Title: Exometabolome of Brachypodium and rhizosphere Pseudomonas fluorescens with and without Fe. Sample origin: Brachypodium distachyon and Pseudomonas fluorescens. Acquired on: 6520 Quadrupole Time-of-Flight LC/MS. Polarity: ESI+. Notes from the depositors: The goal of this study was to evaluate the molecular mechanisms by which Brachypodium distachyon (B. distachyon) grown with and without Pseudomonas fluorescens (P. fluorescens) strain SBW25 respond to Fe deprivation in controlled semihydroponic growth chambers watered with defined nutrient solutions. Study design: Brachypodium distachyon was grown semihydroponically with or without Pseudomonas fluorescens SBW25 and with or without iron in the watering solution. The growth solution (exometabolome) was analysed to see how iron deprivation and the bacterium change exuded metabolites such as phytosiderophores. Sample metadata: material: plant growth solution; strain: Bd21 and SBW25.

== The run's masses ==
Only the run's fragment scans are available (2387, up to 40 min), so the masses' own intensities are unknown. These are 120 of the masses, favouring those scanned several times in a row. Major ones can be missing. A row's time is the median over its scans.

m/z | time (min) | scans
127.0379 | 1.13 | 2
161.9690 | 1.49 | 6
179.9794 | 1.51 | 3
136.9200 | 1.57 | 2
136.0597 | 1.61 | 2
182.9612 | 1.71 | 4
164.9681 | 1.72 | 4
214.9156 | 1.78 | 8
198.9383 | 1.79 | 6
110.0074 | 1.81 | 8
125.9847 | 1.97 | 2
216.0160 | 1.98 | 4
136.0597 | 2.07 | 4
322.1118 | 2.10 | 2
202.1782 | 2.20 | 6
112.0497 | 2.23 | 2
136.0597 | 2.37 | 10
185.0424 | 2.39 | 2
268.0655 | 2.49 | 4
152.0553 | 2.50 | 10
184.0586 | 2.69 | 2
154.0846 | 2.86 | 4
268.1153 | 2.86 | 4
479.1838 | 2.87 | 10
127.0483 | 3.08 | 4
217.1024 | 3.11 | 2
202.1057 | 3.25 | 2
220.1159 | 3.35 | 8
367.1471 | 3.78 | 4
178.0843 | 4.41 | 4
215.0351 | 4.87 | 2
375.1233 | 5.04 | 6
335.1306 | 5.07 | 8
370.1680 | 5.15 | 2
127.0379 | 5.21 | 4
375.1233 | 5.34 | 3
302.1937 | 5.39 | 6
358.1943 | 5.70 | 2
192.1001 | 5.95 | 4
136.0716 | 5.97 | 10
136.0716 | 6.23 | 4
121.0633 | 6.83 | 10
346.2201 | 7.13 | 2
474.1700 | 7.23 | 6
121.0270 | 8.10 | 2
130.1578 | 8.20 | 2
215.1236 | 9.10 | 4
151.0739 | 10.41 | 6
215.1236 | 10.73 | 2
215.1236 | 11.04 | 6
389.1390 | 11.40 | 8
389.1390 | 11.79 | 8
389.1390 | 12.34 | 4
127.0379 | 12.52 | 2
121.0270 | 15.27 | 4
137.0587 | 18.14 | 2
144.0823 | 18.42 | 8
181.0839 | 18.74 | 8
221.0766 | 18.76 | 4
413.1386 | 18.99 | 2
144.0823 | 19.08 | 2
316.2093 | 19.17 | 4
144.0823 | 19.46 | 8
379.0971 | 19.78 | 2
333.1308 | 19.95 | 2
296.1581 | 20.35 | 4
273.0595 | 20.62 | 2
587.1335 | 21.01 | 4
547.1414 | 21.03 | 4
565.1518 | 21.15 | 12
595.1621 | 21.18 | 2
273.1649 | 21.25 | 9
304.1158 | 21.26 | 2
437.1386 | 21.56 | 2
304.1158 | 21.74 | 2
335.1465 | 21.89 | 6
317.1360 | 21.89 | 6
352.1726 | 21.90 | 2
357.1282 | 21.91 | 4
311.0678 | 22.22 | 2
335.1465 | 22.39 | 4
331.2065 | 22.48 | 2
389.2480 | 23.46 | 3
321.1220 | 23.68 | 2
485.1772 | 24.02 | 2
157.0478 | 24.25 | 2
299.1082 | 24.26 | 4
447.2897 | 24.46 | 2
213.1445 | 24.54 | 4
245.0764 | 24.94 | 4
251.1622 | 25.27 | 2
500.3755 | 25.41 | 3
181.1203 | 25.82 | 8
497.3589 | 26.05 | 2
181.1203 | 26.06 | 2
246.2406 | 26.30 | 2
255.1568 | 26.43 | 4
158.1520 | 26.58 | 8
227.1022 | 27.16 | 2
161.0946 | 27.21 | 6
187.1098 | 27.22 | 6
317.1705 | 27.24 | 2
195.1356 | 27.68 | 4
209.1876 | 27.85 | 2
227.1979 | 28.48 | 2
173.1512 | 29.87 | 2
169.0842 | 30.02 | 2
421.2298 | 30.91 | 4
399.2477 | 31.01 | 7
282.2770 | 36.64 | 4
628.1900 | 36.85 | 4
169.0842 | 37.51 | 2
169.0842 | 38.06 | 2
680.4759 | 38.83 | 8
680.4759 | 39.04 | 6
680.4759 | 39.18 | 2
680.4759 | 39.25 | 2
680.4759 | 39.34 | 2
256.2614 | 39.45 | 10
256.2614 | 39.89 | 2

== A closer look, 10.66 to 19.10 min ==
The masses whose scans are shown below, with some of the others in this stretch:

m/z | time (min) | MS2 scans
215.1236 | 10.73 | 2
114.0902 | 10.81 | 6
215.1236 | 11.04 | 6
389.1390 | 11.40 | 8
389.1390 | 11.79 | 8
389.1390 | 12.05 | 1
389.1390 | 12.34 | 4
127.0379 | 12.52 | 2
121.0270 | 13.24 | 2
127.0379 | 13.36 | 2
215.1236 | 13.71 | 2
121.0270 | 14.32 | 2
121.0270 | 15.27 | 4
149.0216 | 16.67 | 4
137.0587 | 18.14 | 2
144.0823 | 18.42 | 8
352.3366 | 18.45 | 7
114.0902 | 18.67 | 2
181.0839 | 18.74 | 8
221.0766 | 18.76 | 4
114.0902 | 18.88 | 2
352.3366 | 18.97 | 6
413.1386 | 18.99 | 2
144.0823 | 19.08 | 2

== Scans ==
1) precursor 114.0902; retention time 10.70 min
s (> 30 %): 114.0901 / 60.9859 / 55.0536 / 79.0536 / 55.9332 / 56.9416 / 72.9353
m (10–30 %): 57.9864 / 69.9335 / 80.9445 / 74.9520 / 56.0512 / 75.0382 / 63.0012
Ion formula C6H12NO+; adduct and structure open. This scan alone may not settle the call. Much of the strong signal is not assigned to this ion.

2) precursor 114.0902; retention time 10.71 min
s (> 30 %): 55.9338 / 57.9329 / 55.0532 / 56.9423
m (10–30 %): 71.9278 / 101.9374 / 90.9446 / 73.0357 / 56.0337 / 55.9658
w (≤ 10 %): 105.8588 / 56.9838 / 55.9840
Reads as inorganic or metal-containing ion.

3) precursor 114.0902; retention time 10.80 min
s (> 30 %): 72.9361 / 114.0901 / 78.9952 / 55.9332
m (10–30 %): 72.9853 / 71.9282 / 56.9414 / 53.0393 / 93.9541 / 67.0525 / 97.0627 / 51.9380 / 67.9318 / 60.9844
Ion formula C6H12NO+; adduct and structure open. Much of the strong signal is not assigned to this ion.

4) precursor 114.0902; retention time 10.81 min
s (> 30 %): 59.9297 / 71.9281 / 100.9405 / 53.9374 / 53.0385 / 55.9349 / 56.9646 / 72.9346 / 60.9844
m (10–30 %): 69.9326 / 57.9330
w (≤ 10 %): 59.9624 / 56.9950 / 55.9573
Ion formula C6H12NO+; adduct and structure open. Much of the strong signal is not assigned to this ion.

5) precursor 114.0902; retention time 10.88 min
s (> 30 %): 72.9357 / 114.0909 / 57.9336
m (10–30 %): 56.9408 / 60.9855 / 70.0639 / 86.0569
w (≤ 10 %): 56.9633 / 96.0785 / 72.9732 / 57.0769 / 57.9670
C6H12NO+; most likely C6H11NO as [M+H]+. No structure assigned. Much of the strong signal is not assigned to this ion.

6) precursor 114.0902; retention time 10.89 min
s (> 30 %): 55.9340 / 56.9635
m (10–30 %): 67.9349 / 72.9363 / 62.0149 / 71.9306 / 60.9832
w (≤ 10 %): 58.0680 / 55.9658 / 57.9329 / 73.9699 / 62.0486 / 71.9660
Reads as inorganic or metal-containing ion.

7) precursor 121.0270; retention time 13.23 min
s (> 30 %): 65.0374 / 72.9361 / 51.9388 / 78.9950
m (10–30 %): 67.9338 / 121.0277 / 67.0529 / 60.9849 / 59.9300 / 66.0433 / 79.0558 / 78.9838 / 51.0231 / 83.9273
Best ion formula, uncertain: C7H5O2+. This scan alone may not settle the call. Much of the strong signal is not assigned to this ion.

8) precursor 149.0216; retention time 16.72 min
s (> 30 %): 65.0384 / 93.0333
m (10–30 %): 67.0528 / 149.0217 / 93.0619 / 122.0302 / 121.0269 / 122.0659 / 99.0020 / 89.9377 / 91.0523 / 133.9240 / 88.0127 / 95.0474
Ion formula C8H5O3+; adduct and structure open.
Fragment ions:
m/z 149.0217 C8H5O3+ precursor
m/z 121.0269 C7H5O2+ (CO lost)
m/z 93.0333 C6H5O+ (C2O2 lost)
m/z 65.0384 C5H5+ (C3O3 lost)

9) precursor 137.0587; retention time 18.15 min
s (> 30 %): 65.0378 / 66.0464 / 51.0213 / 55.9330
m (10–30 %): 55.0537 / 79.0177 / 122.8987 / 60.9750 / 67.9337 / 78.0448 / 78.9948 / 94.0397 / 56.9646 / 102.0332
Ion formula C8H9O2+; adduct and structure open.

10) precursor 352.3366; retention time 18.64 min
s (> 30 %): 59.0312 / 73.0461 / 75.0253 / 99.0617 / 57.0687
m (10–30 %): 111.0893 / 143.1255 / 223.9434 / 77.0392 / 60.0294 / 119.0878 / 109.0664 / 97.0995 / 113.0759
Low-mass fragments fit 97.0995 C7H13+, 57.0687 C4H9+. No confident formula. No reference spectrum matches.

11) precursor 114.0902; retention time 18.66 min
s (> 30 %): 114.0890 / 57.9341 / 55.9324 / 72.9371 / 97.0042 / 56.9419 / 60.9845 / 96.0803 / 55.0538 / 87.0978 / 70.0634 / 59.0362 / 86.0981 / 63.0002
C6H12NO+; most likely C6H11NO as [M+H]+. No structure assigned. Much of the strong signal is not assigned to this ion.

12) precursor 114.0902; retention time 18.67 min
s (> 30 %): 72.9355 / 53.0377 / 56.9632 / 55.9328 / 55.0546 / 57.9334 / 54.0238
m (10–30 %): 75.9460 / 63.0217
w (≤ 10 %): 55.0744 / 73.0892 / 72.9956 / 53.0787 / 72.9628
Best ion formula, uncertain: C6H12NO+. Much of the strong signal is not assigned to this ion.

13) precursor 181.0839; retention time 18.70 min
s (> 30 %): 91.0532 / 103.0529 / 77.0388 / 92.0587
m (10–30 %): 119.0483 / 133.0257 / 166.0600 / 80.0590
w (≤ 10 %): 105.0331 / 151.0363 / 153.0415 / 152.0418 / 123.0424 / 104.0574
C10H13O3+; most likely C10H12O3 as [M+H]+. No structure assigned.
Fragment ions:
m/z 166.0600 C9H10O3+•
m/z 123.0424 C7H7O2+ (C3H6O lost)
m/z 119.0483 C8H7O+ (C2H6O2 lost)
m/z 105.0331 C7H5O+ (C3H8O2 lost)
m/z 103.0529 C8H7+ (C2H6O3 lost)
m/z 91.0532 C7H7+ (C3H6O3 lost)
m/z 77.0388 C6H5+ (C4H8O3 lost)

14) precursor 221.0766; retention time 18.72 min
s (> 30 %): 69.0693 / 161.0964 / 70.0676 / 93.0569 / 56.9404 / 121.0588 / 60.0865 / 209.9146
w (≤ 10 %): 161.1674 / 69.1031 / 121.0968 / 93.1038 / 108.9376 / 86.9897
Best ion formula, uncertain: C10H14NaO4+. This scan alone may not settle the call. Much of the strong signal is not assigned to this ion.

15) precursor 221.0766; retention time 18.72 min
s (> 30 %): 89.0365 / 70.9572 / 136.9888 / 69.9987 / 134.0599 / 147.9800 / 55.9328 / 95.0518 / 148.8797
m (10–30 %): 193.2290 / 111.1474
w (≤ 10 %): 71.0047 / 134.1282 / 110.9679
Best ion formula, uncertain: C10H14NaO4+. This scan alone may not settle the call. Much of the strong signal is not assigned to this ion.

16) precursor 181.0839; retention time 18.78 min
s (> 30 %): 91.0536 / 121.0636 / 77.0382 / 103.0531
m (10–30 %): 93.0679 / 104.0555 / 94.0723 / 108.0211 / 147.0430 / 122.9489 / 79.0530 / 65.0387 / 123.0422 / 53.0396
C10H13O3+; most likely C10H12O3 as [M+H]+. No structure assigned.
Fragment ions:
m/z 147.0430 C9H7O2+
m/z 123.0422 C7H7O2+ (C3H6O lost)
m/z 121.0636 C8H9O+ (C2H4O2 lost)
m/z 103.0531 C8H7+ (C2H6O3 lost)
m/z 91.0536 C7H7+ (C3H6O3 lost)
m/z 79.0530 C6H7+ (C4H6O3 lost)
m/z 77.0382 C6H5+ (C4H8O3 lost)
m/z 65.0387 C5H5+ (C5H8O3 lost)

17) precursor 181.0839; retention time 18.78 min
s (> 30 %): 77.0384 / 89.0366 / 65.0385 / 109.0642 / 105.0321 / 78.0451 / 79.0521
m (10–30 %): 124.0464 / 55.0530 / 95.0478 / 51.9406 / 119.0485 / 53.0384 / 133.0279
C10H13O3+; most likely C10H12O3 as [M+H]+. No structure assigned.
Fragment ions:
m/z 133.0279 C8H5O2+
m/z 119.0485 C8H7O+ (C2H6O2 lost)
m/z 109.0642 C7H9O+ (C3H4O2 lost)
m/z 105.0321 C7H5O+ (C3H8O2 lost)
m/z 95.0478 C6H7O+ (C4H6O2 lost)
m/z 78.0451 C6H6+•
m/z 77.0384 C6H5+ (C4H8O3 lost)
m/z 65.0385 C5H5+ (C5H8O3 lost)
m/z 55.0530 C4H7+ (C6H6O3 lost)
m/z 53.0384 C4H5+ (C6H8O3 lost)

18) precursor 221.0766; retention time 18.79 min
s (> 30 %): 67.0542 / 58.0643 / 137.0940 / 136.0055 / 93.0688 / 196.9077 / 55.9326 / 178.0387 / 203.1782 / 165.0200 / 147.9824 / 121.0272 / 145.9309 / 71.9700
Best ion formula, uncertain: C10H14NaO4+. This scan alone may not settle the call. Much of the strong signal is not assigned to this ion.

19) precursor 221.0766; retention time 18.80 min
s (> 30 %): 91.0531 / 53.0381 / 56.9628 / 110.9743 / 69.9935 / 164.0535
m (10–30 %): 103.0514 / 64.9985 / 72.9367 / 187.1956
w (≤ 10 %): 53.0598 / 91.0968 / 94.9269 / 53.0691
C10H14NaO4+; most likely C10H14O4 as [M+Na]+. No structure assigned.
Fragment ions:
m/z 91.0531 C7H7+ (C3H7NaO4 lost)
m/z 64.9985 C2H2NaO+ (C8H12O3 lost)
m/z 53.0381 C4H5+ (C6H9NaO4 lost)
Possible structures for C10H14O4 [M+Na]+ (probability):
Guaifenesin, COc1ccccc1OCC(O)CO 44%
2-methoxycarbonyl-1-methylcyclohex-2-ene-1-carboxylic acid, COC(=O)C1=CCCCC1(C)C(=O)O 3%
not listed 53%

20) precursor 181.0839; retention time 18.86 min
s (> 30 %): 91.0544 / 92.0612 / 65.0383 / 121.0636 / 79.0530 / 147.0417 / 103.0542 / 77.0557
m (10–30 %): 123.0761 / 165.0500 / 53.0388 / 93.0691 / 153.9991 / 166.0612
C10H13O3+; most likely C10H12O3 as [M+H]+. No structure assigned.
Fragment ions:
m/z 166.0612 C9H10O3+•
m/z 121.0636 C8H9O+ (C2H4O2 lost)
m/z 103.0542 C8H7+ (C2H6O3 lost)
m/z 93.0691 C7H9+ (C3H4O3 lost)
m/z 92.0612 C7H8+•
m/z 91.0544 C7H7+ (C3H6O3 lost)
m/z 79.0530 C6H7+ (C4H6O3 lost)
m/z 65.0383 C5H5+ (C5H8O3 lost)
m/z 53.0388 C4H5+ (C6H8O3 lost)

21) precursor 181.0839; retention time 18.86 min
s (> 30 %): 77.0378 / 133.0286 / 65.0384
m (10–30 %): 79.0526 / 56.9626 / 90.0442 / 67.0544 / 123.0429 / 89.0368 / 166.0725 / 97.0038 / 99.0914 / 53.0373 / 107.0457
C10H13O3+; most likely C10H12O3 as [M+H]+. No structure assigned.
Fragment ions:
m/z 123.0429 C7H7O2+ (C3H6O lost)
m/z 89.0368 C7H5+ (C3H8O3 lost)
m/z 79.0526 C6H7+ (C4H6O3 lost)
m/z 77.0378 C6H5+ (C4H8O3 lost)
m/z 67.0544 C5H7+ (C5H6O3 lost)
m/z 65.0384 C5H5+ (C5H8O3 lost)
m/z 53.0373 C4H5+ (C6H8O3 lost)

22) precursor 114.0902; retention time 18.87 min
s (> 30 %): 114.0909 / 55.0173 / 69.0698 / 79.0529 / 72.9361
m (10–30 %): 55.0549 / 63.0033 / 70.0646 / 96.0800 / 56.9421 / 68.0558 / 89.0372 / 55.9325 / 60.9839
Ion formula C6H12NO+; adduct and structure open. This scan alone may not settle the call.
Fragment ions:
m/z 114.0909 C6H12NO+ precursor
m/z 96.0800 C6H10N+ (H2O lost)
m/z 79.0529 C6H7+ (H2O + NH3 lost)
m/z 70.0646 C4H8N+ (C2H4O lost)
m/z 69.0698 C5H9+ (CH3NO lost)
m/z 55.0173 C3H3O+ (C3H9N lost)
Possible structures (probability):
Leucine, CC(C)CC(N)C(=O)O as [M+H-H2O]+ 21%
Caprolactam, OC1=NCCCCC1 as [M+H]+ 3%
not listed 76%

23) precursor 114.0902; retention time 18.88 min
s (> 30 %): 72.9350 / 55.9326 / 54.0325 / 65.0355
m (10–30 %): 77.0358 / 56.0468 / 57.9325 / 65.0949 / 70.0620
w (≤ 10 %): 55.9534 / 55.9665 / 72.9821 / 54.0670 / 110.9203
Best ion formula, uncertain: C6H12NO+. This scan alone may not settle the call. Much of the strong signal is not assigned to this ion.

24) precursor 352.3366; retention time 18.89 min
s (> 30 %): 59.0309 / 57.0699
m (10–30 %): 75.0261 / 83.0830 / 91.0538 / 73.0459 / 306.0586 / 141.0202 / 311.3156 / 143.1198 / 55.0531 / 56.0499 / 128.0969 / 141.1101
Low-mass fragments fit 91.0538 C7H7+, 57.0699 C4H9+, 56.0499 C3H6N+, 55.0531 C4H7+. No confident formula. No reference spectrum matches.

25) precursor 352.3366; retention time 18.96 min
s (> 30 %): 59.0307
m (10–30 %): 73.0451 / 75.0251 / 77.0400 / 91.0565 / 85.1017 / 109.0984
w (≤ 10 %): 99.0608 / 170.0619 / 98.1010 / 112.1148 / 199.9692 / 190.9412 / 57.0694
Low-mass fragments fit 57.0694 C4H9+. No confident formula. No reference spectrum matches.

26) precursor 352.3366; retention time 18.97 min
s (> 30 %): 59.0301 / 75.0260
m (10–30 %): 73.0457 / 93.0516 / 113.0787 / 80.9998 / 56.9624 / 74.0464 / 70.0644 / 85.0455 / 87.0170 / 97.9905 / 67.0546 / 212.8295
Low-mass fragments fit 70.0644 C4H8N+, 67.0546 C5H7+. No confident formula. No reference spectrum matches.

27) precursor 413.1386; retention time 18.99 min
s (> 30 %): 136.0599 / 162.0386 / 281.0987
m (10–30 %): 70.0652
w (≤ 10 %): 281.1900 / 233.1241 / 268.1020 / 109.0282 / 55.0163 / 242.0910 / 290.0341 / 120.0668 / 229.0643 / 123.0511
[M+H]+ of C15H20N6O8, probably N6-Threonylcarbamoyladenosine, CC(O)C(NC(=O)Nc1ncnc2c1ncn2C1OC(CO)C(O)C1O)C(=O)O. Likely class: Purine nucleosides.
Fragment ions:
m/z 290.0341 C7H8N5O8+ (C8H13N lost)
m/z 242.0910 C13H12N3O2+ (C2H9N3O6 lost)
m/z 229.0643 C5H13N2O8+ (C10H8N4 lost)
m/z 162.0386 C5H8NO5+
m/z 109.0282 C6H5O2+
m/z 70.0652 C4H8N+
Possible structures for C15H20N6O8 [M+H]+ (probability):
N6-Threonylcarbamoyladenosine, CC(O)C(NC(=O)Nc1ncnc2c1ncn2C1OC(CO)C(O)C1O)C(=O)O 72%
not listed 28%

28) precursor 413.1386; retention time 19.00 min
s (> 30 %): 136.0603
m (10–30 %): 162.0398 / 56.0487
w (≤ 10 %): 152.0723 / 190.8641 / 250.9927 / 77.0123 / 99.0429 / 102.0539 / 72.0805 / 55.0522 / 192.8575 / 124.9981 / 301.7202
[M+H]+ of C15H20N6O8, probably N6-Threonylcarbamoyladenosine, CC(O)C(NC(=O)Nc1ncnc2c1ncn2C1OC(CO)C(O)C1O)C(=O)O. Likely class: Purine nucleosides.
Fragment ions:
m/z 162.0398 C6H4N5O+
m/z 124.9981 C4HN2O3+
m/z 102.0539 C4H8NO2+
m/z 99.0429 C5H7O2+
m/z 77.0123 C4HN2+
m/z 72.0805 C4H10N+
m/z 56.0487 C3H6N+
Possible structures for C15H20N6O8 [M+H]+ (probability):
N6-Threonylcarbamoyladenosine, CC(O)C(NC(=O)Nc1ncnc2c1ncn2C1OC(CO)C(O)C1O)C(=O)O 75%
CC(O)C(N)C(=O)OC(=O)Nc1ncnc2c1ncn2C1OC(CO)C(O)C1O 5%
not listed 20%

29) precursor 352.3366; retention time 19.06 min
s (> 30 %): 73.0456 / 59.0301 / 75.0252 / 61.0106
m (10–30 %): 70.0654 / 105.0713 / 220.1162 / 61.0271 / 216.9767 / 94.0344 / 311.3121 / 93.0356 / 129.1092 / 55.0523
Low-mass fragments fit 70.0654 C4H8N+, 61.0271 C2H5O2+. Commonly read as 70.0654 (proline immonium), though other structures fit. No confident formula. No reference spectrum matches.

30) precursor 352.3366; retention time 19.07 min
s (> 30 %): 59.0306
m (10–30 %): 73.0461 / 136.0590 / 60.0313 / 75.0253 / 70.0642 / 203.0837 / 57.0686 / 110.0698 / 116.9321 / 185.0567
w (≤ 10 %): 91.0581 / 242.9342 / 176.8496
Low-mass fragments fit 110.0698 C5H8N3+, 70.0642 C4H8N+, 57.0686 C4H9+. No confident formula. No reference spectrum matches.

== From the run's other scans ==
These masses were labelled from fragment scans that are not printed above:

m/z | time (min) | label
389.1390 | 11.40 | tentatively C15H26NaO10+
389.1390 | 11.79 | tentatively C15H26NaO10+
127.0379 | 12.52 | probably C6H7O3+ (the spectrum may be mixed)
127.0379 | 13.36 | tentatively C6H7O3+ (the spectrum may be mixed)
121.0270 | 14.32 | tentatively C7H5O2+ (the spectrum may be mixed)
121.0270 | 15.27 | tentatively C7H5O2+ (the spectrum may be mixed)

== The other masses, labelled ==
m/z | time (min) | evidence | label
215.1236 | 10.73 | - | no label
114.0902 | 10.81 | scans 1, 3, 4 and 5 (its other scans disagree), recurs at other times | probably C6H11NO [M+H]+ (the spectrum may be mixed) (perhaps background, or a peak's tail)
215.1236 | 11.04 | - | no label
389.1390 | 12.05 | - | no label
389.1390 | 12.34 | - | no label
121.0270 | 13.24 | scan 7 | tentatively C7H5O2+ (the spectrum may be mixed)
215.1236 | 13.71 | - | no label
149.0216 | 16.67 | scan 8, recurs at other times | C8H5O3+ (perhaps background, or a peak's tail)
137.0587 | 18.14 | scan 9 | probably C8H9O2+
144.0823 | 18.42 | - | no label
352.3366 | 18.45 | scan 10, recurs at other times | no label (perhaps background, or a peak's tail)
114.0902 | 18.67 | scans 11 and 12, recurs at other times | probably C6H11NO [M+H]+ (the spectrum may be mixed) (perhaps background, or a peak's tail)
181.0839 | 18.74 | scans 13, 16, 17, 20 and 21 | probably C10H12O3 [M+H]+
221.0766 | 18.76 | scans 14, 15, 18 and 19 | probably C10H14O4 [M+Na]+
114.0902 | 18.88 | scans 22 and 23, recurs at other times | probably C6H12NO+ (perhaps background, or a peak's tail)
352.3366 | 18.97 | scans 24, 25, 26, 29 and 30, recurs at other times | no label (perhaps background, or a peak's tail)
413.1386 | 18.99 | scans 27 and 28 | likely N6-Threonylcarbamoyladenosine, C15H20N6O8 [M+H]+
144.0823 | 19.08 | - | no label